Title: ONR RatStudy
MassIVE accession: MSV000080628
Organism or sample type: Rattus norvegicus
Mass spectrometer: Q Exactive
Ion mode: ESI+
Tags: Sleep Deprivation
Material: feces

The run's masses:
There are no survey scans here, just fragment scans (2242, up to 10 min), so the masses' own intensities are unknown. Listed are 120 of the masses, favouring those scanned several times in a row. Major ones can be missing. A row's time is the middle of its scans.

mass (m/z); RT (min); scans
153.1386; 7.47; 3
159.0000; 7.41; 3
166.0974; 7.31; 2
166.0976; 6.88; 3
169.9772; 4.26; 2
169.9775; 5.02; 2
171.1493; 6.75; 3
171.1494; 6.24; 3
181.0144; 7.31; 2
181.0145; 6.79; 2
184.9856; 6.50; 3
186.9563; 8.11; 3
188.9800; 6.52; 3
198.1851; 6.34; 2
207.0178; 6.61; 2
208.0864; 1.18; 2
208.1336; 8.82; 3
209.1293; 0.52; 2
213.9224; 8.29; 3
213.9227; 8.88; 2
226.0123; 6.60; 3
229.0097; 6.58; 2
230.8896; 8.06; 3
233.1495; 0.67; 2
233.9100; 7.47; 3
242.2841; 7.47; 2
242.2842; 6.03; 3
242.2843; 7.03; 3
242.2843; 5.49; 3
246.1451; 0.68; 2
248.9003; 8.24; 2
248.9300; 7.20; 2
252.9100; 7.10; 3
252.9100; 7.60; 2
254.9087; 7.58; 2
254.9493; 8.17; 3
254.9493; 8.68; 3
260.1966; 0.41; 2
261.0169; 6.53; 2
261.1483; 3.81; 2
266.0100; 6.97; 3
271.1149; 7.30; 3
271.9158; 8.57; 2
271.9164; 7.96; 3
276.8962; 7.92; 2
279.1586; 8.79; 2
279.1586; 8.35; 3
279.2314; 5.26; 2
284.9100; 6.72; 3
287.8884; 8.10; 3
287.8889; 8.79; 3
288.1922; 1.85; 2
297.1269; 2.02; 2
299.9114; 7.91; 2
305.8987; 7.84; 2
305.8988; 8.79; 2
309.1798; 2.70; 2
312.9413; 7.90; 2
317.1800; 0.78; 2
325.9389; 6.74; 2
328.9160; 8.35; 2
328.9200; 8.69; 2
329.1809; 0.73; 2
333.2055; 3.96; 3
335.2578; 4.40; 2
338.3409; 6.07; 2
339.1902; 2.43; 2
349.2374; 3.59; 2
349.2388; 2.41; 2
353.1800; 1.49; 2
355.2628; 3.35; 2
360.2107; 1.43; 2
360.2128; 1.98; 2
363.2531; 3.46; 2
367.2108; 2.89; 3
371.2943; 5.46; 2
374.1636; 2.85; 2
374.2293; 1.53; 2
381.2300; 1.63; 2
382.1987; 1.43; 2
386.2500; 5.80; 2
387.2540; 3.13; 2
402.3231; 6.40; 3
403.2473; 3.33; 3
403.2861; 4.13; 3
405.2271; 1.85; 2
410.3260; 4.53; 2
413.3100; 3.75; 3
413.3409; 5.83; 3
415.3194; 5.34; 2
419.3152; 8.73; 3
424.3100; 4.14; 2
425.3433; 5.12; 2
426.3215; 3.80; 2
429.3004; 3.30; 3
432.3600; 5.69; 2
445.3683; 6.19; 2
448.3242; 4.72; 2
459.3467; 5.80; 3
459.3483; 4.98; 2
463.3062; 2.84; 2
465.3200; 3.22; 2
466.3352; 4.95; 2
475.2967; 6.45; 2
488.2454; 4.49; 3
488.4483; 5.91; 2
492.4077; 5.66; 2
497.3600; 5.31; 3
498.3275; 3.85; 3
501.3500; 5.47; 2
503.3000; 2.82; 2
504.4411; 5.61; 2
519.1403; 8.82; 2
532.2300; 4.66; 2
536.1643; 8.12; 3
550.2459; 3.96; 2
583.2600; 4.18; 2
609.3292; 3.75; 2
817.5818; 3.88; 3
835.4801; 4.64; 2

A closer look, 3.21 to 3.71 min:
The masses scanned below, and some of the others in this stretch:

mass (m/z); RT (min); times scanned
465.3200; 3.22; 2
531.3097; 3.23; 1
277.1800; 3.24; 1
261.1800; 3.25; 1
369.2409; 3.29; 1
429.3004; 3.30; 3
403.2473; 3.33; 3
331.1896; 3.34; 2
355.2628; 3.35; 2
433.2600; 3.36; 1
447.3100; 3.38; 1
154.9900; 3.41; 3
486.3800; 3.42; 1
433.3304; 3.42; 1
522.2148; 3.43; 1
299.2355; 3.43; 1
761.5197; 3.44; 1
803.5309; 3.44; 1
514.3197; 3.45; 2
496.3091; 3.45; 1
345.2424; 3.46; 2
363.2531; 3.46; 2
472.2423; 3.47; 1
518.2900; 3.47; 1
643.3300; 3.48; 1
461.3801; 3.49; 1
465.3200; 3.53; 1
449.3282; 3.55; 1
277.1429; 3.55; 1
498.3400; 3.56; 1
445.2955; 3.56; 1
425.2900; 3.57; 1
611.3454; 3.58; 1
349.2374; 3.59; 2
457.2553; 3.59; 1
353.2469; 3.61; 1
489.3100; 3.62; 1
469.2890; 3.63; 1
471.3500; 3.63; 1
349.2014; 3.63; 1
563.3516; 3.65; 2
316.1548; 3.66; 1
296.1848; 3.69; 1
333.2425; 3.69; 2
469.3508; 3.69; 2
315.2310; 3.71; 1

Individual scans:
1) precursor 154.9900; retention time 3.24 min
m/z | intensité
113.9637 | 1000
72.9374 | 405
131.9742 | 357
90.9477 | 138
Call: Likely inorganic or metal-containing ion. Estimated probability 0.80.

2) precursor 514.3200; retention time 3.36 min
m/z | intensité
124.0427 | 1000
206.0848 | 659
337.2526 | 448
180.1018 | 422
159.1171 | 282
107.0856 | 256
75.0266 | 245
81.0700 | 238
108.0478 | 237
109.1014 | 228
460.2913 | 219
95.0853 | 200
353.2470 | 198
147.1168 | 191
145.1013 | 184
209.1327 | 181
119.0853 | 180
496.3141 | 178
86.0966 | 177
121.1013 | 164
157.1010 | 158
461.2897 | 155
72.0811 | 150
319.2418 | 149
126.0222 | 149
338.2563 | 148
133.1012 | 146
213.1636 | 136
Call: [M+H]+ of C27H47NO6S; a weak lead is CC(CCC(=O)NCCS(C)(=O)=O)C1CCC2C3C(O)CC4CC(O)CCC4(C)C3CC(O)C12C or something close to it. Estimated probability 0.51. Class: Steroids and steroid derivatives.
Peaks: 353.2470 = C24H33O2+; 337.2526 = C24H33O+; 319.2418 = C24H31+; 213.1636 = C16H21+; 209.1327 = C16H17+; 206.0848 = C8H16NO3S+; 180.1018 = C10H14NO2+; 159.1171 = C12H15+; 157.1010 = C12H13+; 147.1168 = C11H15+; 145.1013 = C11H13+; 133.1012 = C10H13+; 126.0222 = C2H8NO3S+; 124.0427 = C3H10NO2S+; 119.0853 = C9H11+; 109.1014 = C8H13+; 108.0478 = C3H10NOS+; 107.0856 = C8H11+; 95.0853 = C7H11+; 86.0966 = C5H12N+; 81.0700 = C6H9+; 75.0266 = C3H7S+; 72.0811 = C4H10N+
Candidates for C27H47NO6S [M+H]+, with the chance of each: 25% CC(CCC(=O)NCCS(C)(=O)=O)C1CCC2C3C(O)CC4CC(O)CCC4(C)C3CC(O)C12C; 6% CC(CCC(=O)NCCS(C)(=O)=O)C1CCC2C3C(O)C(O)C4CC(O)CCC4(C)C3CCC12C (in silico); 69% not listed

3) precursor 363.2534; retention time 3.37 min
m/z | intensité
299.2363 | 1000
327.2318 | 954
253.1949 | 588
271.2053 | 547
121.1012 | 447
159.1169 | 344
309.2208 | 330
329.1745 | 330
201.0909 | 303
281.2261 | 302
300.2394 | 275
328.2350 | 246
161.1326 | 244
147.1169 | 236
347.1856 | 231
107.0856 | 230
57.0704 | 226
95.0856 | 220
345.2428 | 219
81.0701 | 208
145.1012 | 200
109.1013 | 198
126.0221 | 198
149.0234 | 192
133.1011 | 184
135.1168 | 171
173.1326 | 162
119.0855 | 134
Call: Ion C22H35O4+, likely [M+H]+ of C22H34O4; structure open. Estimated probability 0.82. Class: Steroids and steroid derivatives.
Peaks: 345.2428 = C22H33O3+ (H2O lost); 327.2318 = C22H31O2+ (2 H2O lost); 309.2208 = C22H29O+ (3 H2O lost); 299.2363 = C21H31O+ (CH2O2 + H2O lost); 281.2261 = C21H29+; 271.2053 = C19H27O+ (C3H8O3 lost); 253.1949 = C19H25+; 173.1326 = C13H17+; 161.1326 = C12H17+; 159.1169 = C12H15+; 149.0234 = C8H5O3+; 147.1169 = C11H15+; 145.1012 = C11H13+; 135.1168 = C10H15+; 133.1011 = C10H13+; 119.0855 = C9H11+; 109.1013 = C8H13+; 107.0856 = C8H11+; 95.0856 = C7H11+; 81.0701 = C6H9+; 57.0704 = C4H9+
Candidates, with the chance of each: 12% Dinorhyocholic acid, CC(C(=O)O)C1CCC2C3C(O)C(O)C4CC(O)CCC4(C)C3CCC12C as [M+H-H2O]+; 9% CC1C(=O)OC2CC3C4CCC5CC(O)C(O)CC5(C)C4CCC3(C)C21 as [M+H]+; 8% CC(C(=O)O)C1CCC2C3CCC4CC(O)CCC4(C)C3C(=O)CC12C as [M+H]+; 7% Dinoravicholic acid, CC(C(=O)O)C1C(O)CC2C3C(O)CC4CC(O)CCC4(C)C3CCC21C as [M+H-H2O]+; 64% not listed

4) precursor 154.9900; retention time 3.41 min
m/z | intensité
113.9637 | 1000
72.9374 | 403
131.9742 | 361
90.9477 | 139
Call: Likely inorganic or metal-containing ion. Estimated probability 0.80.

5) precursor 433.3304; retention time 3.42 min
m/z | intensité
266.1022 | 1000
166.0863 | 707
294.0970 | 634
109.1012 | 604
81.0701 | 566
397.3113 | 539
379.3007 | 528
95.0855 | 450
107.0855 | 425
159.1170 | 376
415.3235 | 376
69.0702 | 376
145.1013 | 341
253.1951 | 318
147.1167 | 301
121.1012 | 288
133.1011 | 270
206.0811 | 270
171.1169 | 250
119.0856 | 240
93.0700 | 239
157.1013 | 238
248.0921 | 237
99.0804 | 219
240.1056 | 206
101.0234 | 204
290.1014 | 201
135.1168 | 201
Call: Ion formula C27H45O4+; adduct and structure open. Estimated probability 0.94.
Peaks: 415.3235 = C27H43O3+ (H2O lost); 397.3113 = C27H41O2+ (2 H2O lost); 379.3007 = C27H39O+ (3 H2O lost); 171.1169 = C13H15+; 159.1170 = C12H15+; 157.1013 = C12H13+; 147.1167 = C11H15+; 145.1013 = C11H13+; 135.1168 = C10H15+; 133.1011 = C10H13+; 119.0856 = C9H11+; 109.1012 = C8H13+; 107.0855 = C8H11+; 101.0234 = C4H5O3+; 99.0804 = C6H11O+; 95.0855 = C7H11+; 93.0700 = C7H9+; 81.0701 = C6H9+; 69.0702 = C5H9+
Candidates for C27H44O4 [M+H]+, with the chance of each: 11% Calcitetrol, C=C1C(=CC=C2CCCC3(C)C2CCC3C(C)CCC(O)C(C)(C)O)CC(O)CC1O; 5% CC1=C(CCC(C)CO)OC2CC3C4CCC5CC(O)C(O)CC5(C)C4CCC3(C)C12; 84% not listed

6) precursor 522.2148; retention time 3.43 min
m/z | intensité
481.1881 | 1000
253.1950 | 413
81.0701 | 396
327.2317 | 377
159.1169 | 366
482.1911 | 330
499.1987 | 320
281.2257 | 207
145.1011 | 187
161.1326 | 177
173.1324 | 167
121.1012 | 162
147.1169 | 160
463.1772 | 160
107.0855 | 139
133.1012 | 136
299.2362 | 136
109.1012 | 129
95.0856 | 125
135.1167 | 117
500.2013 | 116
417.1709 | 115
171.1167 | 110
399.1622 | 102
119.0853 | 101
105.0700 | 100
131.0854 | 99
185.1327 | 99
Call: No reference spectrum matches. Candidate ion formulas, none certain: C26H36NO8S+, score 0.15. Small ions: 173.1324 C13H17+, 171.1167 C13H15+, 161.1326 C12H17+, 159.1169 C12H15+, 147.1169 C11H15+, 145.1011 C11H13+, 135.1167 C10H15+, 133.1012 C10H13+, 131.0854 C10H11+, 119.0853 C9H11+, 109.1012 C8H13+, 107.0855 C8H11+, 105.0700 C8H9+, 95.0856 C7H11+, 81.0701 C6H9+.

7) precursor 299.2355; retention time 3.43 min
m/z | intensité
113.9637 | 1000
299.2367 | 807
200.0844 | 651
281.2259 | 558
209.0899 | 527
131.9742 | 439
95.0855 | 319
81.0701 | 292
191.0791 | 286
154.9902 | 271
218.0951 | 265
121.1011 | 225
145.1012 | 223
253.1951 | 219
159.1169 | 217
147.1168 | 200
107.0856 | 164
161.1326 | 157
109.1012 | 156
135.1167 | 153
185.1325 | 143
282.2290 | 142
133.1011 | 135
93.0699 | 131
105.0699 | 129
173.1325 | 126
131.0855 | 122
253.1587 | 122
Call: Ion formula C21H31O+; adduct and structure open. This scan alone may not settle the call. Estimated probability 0.94.
Peaks: 299.2367 = C21H31O+ (precursor); 281.2259 = C21H29+ (H2O lost); 253.1951 = C19H25+ (C2H6O lost); 185.1325 = C14H17+; 173.1325 = C13H17+; 161.1326 = C12H17+; 159.1169 = C12H15+; 147.1168 = C11H15+; 145.1012 = C11H13+; 135.1167 = C10H15+; 133.1011 = C10H13+; 131.0855 = C10H11+; 109.1012 = C8H13+; 107.0856 = C8H11+; 105.0699 = C8H9+; 95.0855 = C7H11+; 93.0699 = C7H9+; 81.0701 = C6H9+
Candidates for C21H32O2 [M+H-H2O]+, with the chance of each: 24% 5beta-pregnan-3,20-dione, CC(=O)C1CCC2C3CCC4CC(=O)CCC4(C)C3CCC12C; 3% C=C1CCC2C3CCC4CC(C)(O)CCC4(C=O)C3CCC12C; 73% not listed

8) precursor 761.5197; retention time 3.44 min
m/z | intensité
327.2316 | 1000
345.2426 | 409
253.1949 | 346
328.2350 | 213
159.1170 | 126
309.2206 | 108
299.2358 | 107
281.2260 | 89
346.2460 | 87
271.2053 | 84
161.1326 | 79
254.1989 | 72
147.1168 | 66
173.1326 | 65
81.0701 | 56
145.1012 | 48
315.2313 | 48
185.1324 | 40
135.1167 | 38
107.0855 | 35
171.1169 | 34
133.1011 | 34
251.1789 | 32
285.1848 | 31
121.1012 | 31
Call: Best ion formula, uncertain: C44H73O10+. Estimated probability 0.75.
Peaks: 345.2426 = C22H33O3+; 327.2316 = C22H31O2+; 315.2313 = C21H31O2+; 309.2206 = C22H29O+; 299.2358 = C21H31O+; 281.2260 = C21H29+; 271.2053 = C19H27O+; 253.1949 = C19H25+; 173.1326 = C13H17+; 161.1326 = C12H17+; 159.1170 = C12H15+; 147.1168 = C11H15+; 145.1012 = C11H13+; 81.0701 = C6H9+

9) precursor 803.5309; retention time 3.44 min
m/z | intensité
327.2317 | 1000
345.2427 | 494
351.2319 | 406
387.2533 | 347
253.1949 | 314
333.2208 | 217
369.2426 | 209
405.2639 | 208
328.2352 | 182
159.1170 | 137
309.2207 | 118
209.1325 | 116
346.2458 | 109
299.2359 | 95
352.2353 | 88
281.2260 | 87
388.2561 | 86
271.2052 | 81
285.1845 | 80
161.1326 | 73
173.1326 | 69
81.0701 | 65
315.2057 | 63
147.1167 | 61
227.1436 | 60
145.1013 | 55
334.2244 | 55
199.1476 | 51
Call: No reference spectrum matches. Formula: undetermined. Small ions: 173.1326 C13H17+, 161.1326 C12H17+, 159.1170 C12H15+, 147.1167 C11H15+, 145.1013 C11H13+, 81.0701 C6H9+.

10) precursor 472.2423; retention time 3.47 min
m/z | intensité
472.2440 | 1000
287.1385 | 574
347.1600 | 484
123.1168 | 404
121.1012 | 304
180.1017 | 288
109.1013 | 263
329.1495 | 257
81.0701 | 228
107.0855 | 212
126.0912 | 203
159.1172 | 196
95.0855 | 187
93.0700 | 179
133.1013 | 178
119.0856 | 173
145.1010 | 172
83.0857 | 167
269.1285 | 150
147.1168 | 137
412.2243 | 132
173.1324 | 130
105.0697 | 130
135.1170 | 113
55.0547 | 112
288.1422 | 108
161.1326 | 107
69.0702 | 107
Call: Ion C25H34N3O6+, likely [M+H]+ of C25H33N3O6; structure open. This scan alone may not settle the call. Estimated probability 0.80.
Peaks: 472.2440 = C25H34N3O6+ (precursor); 412.2243 = C23H30N3O4+ (C2H4O2 lost); 347.1600 = C18H23N2O5+; 329.1495 = C18H21N2O4+; 287.1385 = C16H19N2O3+; 269.1285 = C16H17N2O2+; 180.1017 = C10H14NO2+; 173.1324 = C13H17+; 161.1326 = C12H17+; 159.1172 = C12H15+; 147.1168 = C11H15+; 145.1010 = C11H13+; 135.1170 = C10H15+; 133.1013 = C10H13+; 126.0912 = C7H12NO+; 123.1168 = C9H15+; 119.0856 = C9H11+; 109.1013 = C8H13+; 107.0855 = C8H11+; 105.0697 = C8H9+; 95.0855 = C7H11+; 93.0700 = C7H9+; 83.0857 = C6H11+; 81.0701 = C6H9+; 69.0702 = C5H9+; 55.0547 = C4H7+

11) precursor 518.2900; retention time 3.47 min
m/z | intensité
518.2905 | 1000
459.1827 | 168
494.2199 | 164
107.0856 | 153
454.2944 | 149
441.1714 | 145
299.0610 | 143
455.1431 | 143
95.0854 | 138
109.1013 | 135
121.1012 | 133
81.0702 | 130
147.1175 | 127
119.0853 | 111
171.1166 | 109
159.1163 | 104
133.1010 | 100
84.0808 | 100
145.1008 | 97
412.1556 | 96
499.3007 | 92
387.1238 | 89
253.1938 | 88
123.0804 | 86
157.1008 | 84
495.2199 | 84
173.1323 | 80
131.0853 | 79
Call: Ion formula C27H45NNaO5S+; adduct and structure open. Estimated probability 0.95. Class: Steroids and steroid derivatives. This ion alone may not settle the call.
Peaks: 518.2905 = C27H45NNaO5S+ (precursor); 173.1323 = C13H17+; 171.1166 = C13H15+; 159.1163 = C12H15+; 157.1008 = C12H13+; 147.1175 = C11H15+; 145.1008 = C11H13+; 133.1010 = C10H13+; 131.0853 = C10H11+; 123.0804 = C8H11O+; 119.0853 = C9H11+; 109.1013 = C8H13+; 107.0856 = C8H11+; 95.0854 = C7H11+; 84.0808 = C5H10N+; 81.0702 = C6H9+

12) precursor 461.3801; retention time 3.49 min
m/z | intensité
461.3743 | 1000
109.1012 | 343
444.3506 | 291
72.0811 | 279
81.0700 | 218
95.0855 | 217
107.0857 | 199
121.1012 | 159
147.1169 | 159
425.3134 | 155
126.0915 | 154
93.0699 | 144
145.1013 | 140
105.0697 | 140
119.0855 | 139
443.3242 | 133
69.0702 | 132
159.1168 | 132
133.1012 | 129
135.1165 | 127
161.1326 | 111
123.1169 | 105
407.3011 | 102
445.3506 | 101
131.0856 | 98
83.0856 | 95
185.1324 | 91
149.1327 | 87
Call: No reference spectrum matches. Formula: undetermined. Small ions: 161.1326 C12H17+, 159.1168 C12H15+, 149.1327 C11H17+, 147.1169 C11H15+, 145.1013 C11H13+, 135.1165 C10H15+, 133.1012 C10H13+, 131.0856 C10H11+, 123.1169 C9H15+, 119.0855 C9H11+, 109.1012 C8H13+, 107.0857 C8H11+, 105.0697 C8H9+, 95.0855 C7H11+, 93.0699 C7H9+, 83.0856 C6H11+, 81.0700 C6H9+, 72.0811 C4H10N+, 69.0702 C5H9+.

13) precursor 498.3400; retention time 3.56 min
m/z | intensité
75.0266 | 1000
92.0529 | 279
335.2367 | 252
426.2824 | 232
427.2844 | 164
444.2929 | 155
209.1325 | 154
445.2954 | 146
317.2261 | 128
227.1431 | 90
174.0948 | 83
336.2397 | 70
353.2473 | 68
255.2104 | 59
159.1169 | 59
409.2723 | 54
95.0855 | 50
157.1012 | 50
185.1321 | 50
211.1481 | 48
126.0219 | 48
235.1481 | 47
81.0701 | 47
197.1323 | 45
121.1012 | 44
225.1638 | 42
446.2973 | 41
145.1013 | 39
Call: Best ion formula, uncertain: C23H44N7O5+. This spectrum alone may not be enough to confirm it. Much of the strong signal is not assigned to this ion.

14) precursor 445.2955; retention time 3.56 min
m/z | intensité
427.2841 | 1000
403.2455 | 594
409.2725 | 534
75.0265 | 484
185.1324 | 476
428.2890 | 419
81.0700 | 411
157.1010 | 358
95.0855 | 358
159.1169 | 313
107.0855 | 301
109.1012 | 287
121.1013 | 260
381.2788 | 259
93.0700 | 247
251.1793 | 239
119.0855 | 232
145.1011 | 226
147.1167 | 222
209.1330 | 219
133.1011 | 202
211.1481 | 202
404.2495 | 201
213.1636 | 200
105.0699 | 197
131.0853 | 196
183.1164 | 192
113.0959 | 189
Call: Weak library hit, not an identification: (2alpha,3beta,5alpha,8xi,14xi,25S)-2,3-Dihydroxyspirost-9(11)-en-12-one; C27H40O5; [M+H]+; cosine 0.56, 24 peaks. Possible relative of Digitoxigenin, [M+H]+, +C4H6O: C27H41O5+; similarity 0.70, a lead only. Candidate ion formulas, none certain: C27H41O5+, score 0.93. If C27H41O5+: assigned product ions: 427.2841 C27H39O4+, 409.2725 C27H37O3+, 403.2455 C24H35O5+, 381.2788 C26H37O2+, 251.1793 C19H23+, 213.1636 C16H21+, 211.1481 C16H19+, 209.1330 C16H17+, 185.1324 C14H17+, 183.1164 C14H15+, 159.1169 C12H15+, 157.1010 C12H13+, 147.1167 C11H15+, 145.1011 C11H13+, 133.1011 C10H13+, 131.0853 C10H11+, 119.0855 C9H11+, 113.0959 C7H13O+, 109.1012 C8H13+, 107.0855 C8H11+, 105.0699 C8H9+, 95.0855 C7H11+, 93.0700 C7H9+, 81.0700 C6H9+. Neutral losses: H2O to 427.2841, 2 H2O to 409.2725, CH2O2 + H2O to 381.2788.

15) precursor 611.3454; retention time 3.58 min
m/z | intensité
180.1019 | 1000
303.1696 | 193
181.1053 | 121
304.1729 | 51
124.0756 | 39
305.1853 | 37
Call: Best ion formula, uncertain: C33H47N4O7+. Estimated probability 0.88. Class: Tetrapyrroles and derivatives.
Peaks: 303.1696 = C17H23N2O3+; 180.1019 = C10H14NO2+

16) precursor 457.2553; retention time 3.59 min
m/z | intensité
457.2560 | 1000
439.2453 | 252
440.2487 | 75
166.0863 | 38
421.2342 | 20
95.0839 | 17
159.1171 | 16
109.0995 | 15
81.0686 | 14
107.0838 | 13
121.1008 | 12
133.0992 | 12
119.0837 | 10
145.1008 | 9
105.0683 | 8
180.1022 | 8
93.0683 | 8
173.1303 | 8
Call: Ion C25H38NaO6+, likely [M+Na]+ of C25H38O6; structure open. Estimated probability 0.88. Class: Prenol lipids.
Peaks: 457.2560 = C25H38NaO6+ (precursor); 439.2453 = C25H36NaO5+ (H2O lost); 159.1171 = C12H15+

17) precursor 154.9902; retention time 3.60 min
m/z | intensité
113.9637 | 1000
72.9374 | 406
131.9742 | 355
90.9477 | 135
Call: Likely inorganic or metal-containing ion. Estimated probability 0.80.

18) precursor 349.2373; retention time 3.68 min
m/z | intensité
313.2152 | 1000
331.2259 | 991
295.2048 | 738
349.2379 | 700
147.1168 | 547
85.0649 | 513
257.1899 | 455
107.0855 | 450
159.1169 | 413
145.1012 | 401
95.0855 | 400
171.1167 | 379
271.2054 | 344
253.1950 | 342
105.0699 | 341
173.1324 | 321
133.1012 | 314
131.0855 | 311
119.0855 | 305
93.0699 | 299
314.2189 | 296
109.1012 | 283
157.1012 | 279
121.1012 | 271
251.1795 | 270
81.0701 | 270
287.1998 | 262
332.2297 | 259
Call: [M+H]+ of C21H32O4; a weak lead is Alfadolone, CC12CC(=O)C3C(CCC4CC(O)CCC43C)C1CCC2C(=O)CO or something close to it. Estimated probability 0.66.
Peaks: 349.2379 = C21H33O4+ (precursor); 331.2259 = C21H31O3+ (H2O lost); 313.2152 = C21H29O2+ (2 H2O lost); 295.2048 = C21H27O+ (3 H2O lost); 287.1998 = C19H27O2+ (C2H6O2 lost); 271.2054 = C19H27O+ (C2H6O3 lost); 257.1899 = C18H25O+ (C3H8O3 lost); 253.1950 = C19H25+; 251.1795 = C19H23+; 173.1324 = C13H17+; 171.1167 = C13H15+; 159.1169 = C12H15+; 157.1012 = C12H13+; 147.1168 = C11H15+; 145.1012 = C11H13+; 133.1012 = C10H13+; 131.0855 = C10H11+; 119.0855 = C9H11+; 109.1012 = C8H13+; 107.0855 = C8H11+; 105.0699 = C8H9+; 95.0855 = C7H11+; 93.0699 = C7H9+; 85.0649 = C5H9O+; 81.0701 = C6H9+
Candidates for C21H32O4 [M+H]+, with the chance of each: 45% Alfadolone, CC12CC(=O)C3C(CCC4CC(O)CCC43C)C1CCC2C(=O)CO; 20% CC(=O)C1(O)CCC2C3CCC4CC(O)CCC4(C)C3C(=O)CC21C; 7% CC(=O)C1CCC2C3CCC4CC(O)C(O)CC4(C)C3C(=O)CC12C; 28% not listed

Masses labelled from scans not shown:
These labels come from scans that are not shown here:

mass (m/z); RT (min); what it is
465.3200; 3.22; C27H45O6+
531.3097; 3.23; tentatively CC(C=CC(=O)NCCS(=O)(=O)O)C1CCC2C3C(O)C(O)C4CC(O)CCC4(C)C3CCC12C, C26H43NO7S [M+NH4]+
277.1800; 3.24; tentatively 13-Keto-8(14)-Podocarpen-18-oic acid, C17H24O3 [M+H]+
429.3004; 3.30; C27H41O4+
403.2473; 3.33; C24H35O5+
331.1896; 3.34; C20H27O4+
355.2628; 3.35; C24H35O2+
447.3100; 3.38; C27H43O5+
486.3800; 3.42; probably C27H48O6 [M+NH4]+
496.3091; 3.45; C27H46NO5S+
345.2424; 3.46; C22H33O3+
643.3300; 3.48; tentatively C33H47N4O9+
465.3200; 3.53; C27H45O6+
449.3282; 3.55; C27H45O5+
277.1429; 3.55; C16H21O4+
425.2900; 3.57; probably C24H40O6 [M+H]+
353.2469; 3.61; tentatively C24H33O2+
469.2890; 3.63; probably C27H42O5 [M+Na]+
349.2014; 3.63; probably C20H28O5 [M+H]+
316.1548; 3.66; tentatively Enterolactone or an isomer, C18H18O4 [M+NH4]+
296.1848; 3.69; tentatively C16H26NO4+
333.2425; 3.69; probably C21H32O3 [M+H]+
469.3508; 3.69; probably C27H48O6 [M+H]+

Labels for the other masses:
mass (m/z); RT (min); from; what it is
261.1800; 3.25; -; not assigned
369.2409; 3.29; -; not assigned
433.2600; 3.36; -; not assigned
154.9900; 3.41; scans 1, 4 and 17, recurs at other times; probably an inorganic or metal-containing ion (perhaps background, or a peak's tail)
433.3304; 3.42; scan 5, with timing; probably [M+H-2H2O]+ of the molecule that gives 486.3800 (C27H48O6)
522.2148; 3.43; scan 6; not assigned
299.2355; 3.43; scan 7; probably C21H31O+
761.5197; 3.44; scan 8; tentatively C44H73O10+
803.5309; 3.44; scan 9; not assigned
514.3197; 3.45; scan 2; tentatively CC(CCC(=O)NCCS(C)(=O)=O)C1CCC2C3C(O)CC4CC(O)CCC4(C)C3CC(O)C12C or an isomer, C27H47NO6S [M+H]+
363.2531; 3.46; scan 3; probably C22H34O4 [M+H]+
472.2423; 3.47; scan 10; probably C25H33N3O6 [M+H]+
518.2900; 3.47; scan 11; probably C27H45NNaO5S+
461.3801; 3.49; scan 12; not assigned
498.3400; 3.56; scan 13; tentatively C23H44N7O5+ (the spectrum may be mixed)
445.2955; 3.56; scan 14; not assigned
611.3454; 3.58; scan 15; tentatively C33H47N4O7+
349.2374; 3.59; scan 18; tentatively Alfadolone or an isomer, C21H32O4 [M+H]+
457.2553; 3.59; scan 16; probably C25H38O6 [M+Na]+
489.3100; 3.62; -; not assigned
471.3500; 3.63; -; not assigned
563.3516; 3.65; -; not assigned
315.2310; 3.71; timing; probably [M+H-H2O]+ of the molecule that gives 333.2425 (C21H32O3)

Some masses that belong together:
- At 3.42 min, 2 masses probably come from one molecule, C27H48O6: 486.3800 [M+NH4]+ and 433.3304 [M+H-2H2O]+.
- At 3.69 min, 2 masses probably come from one molecule, C21H32O3: 333.2425 [M+H]+ and 315.2310 [M+H-H2O]+.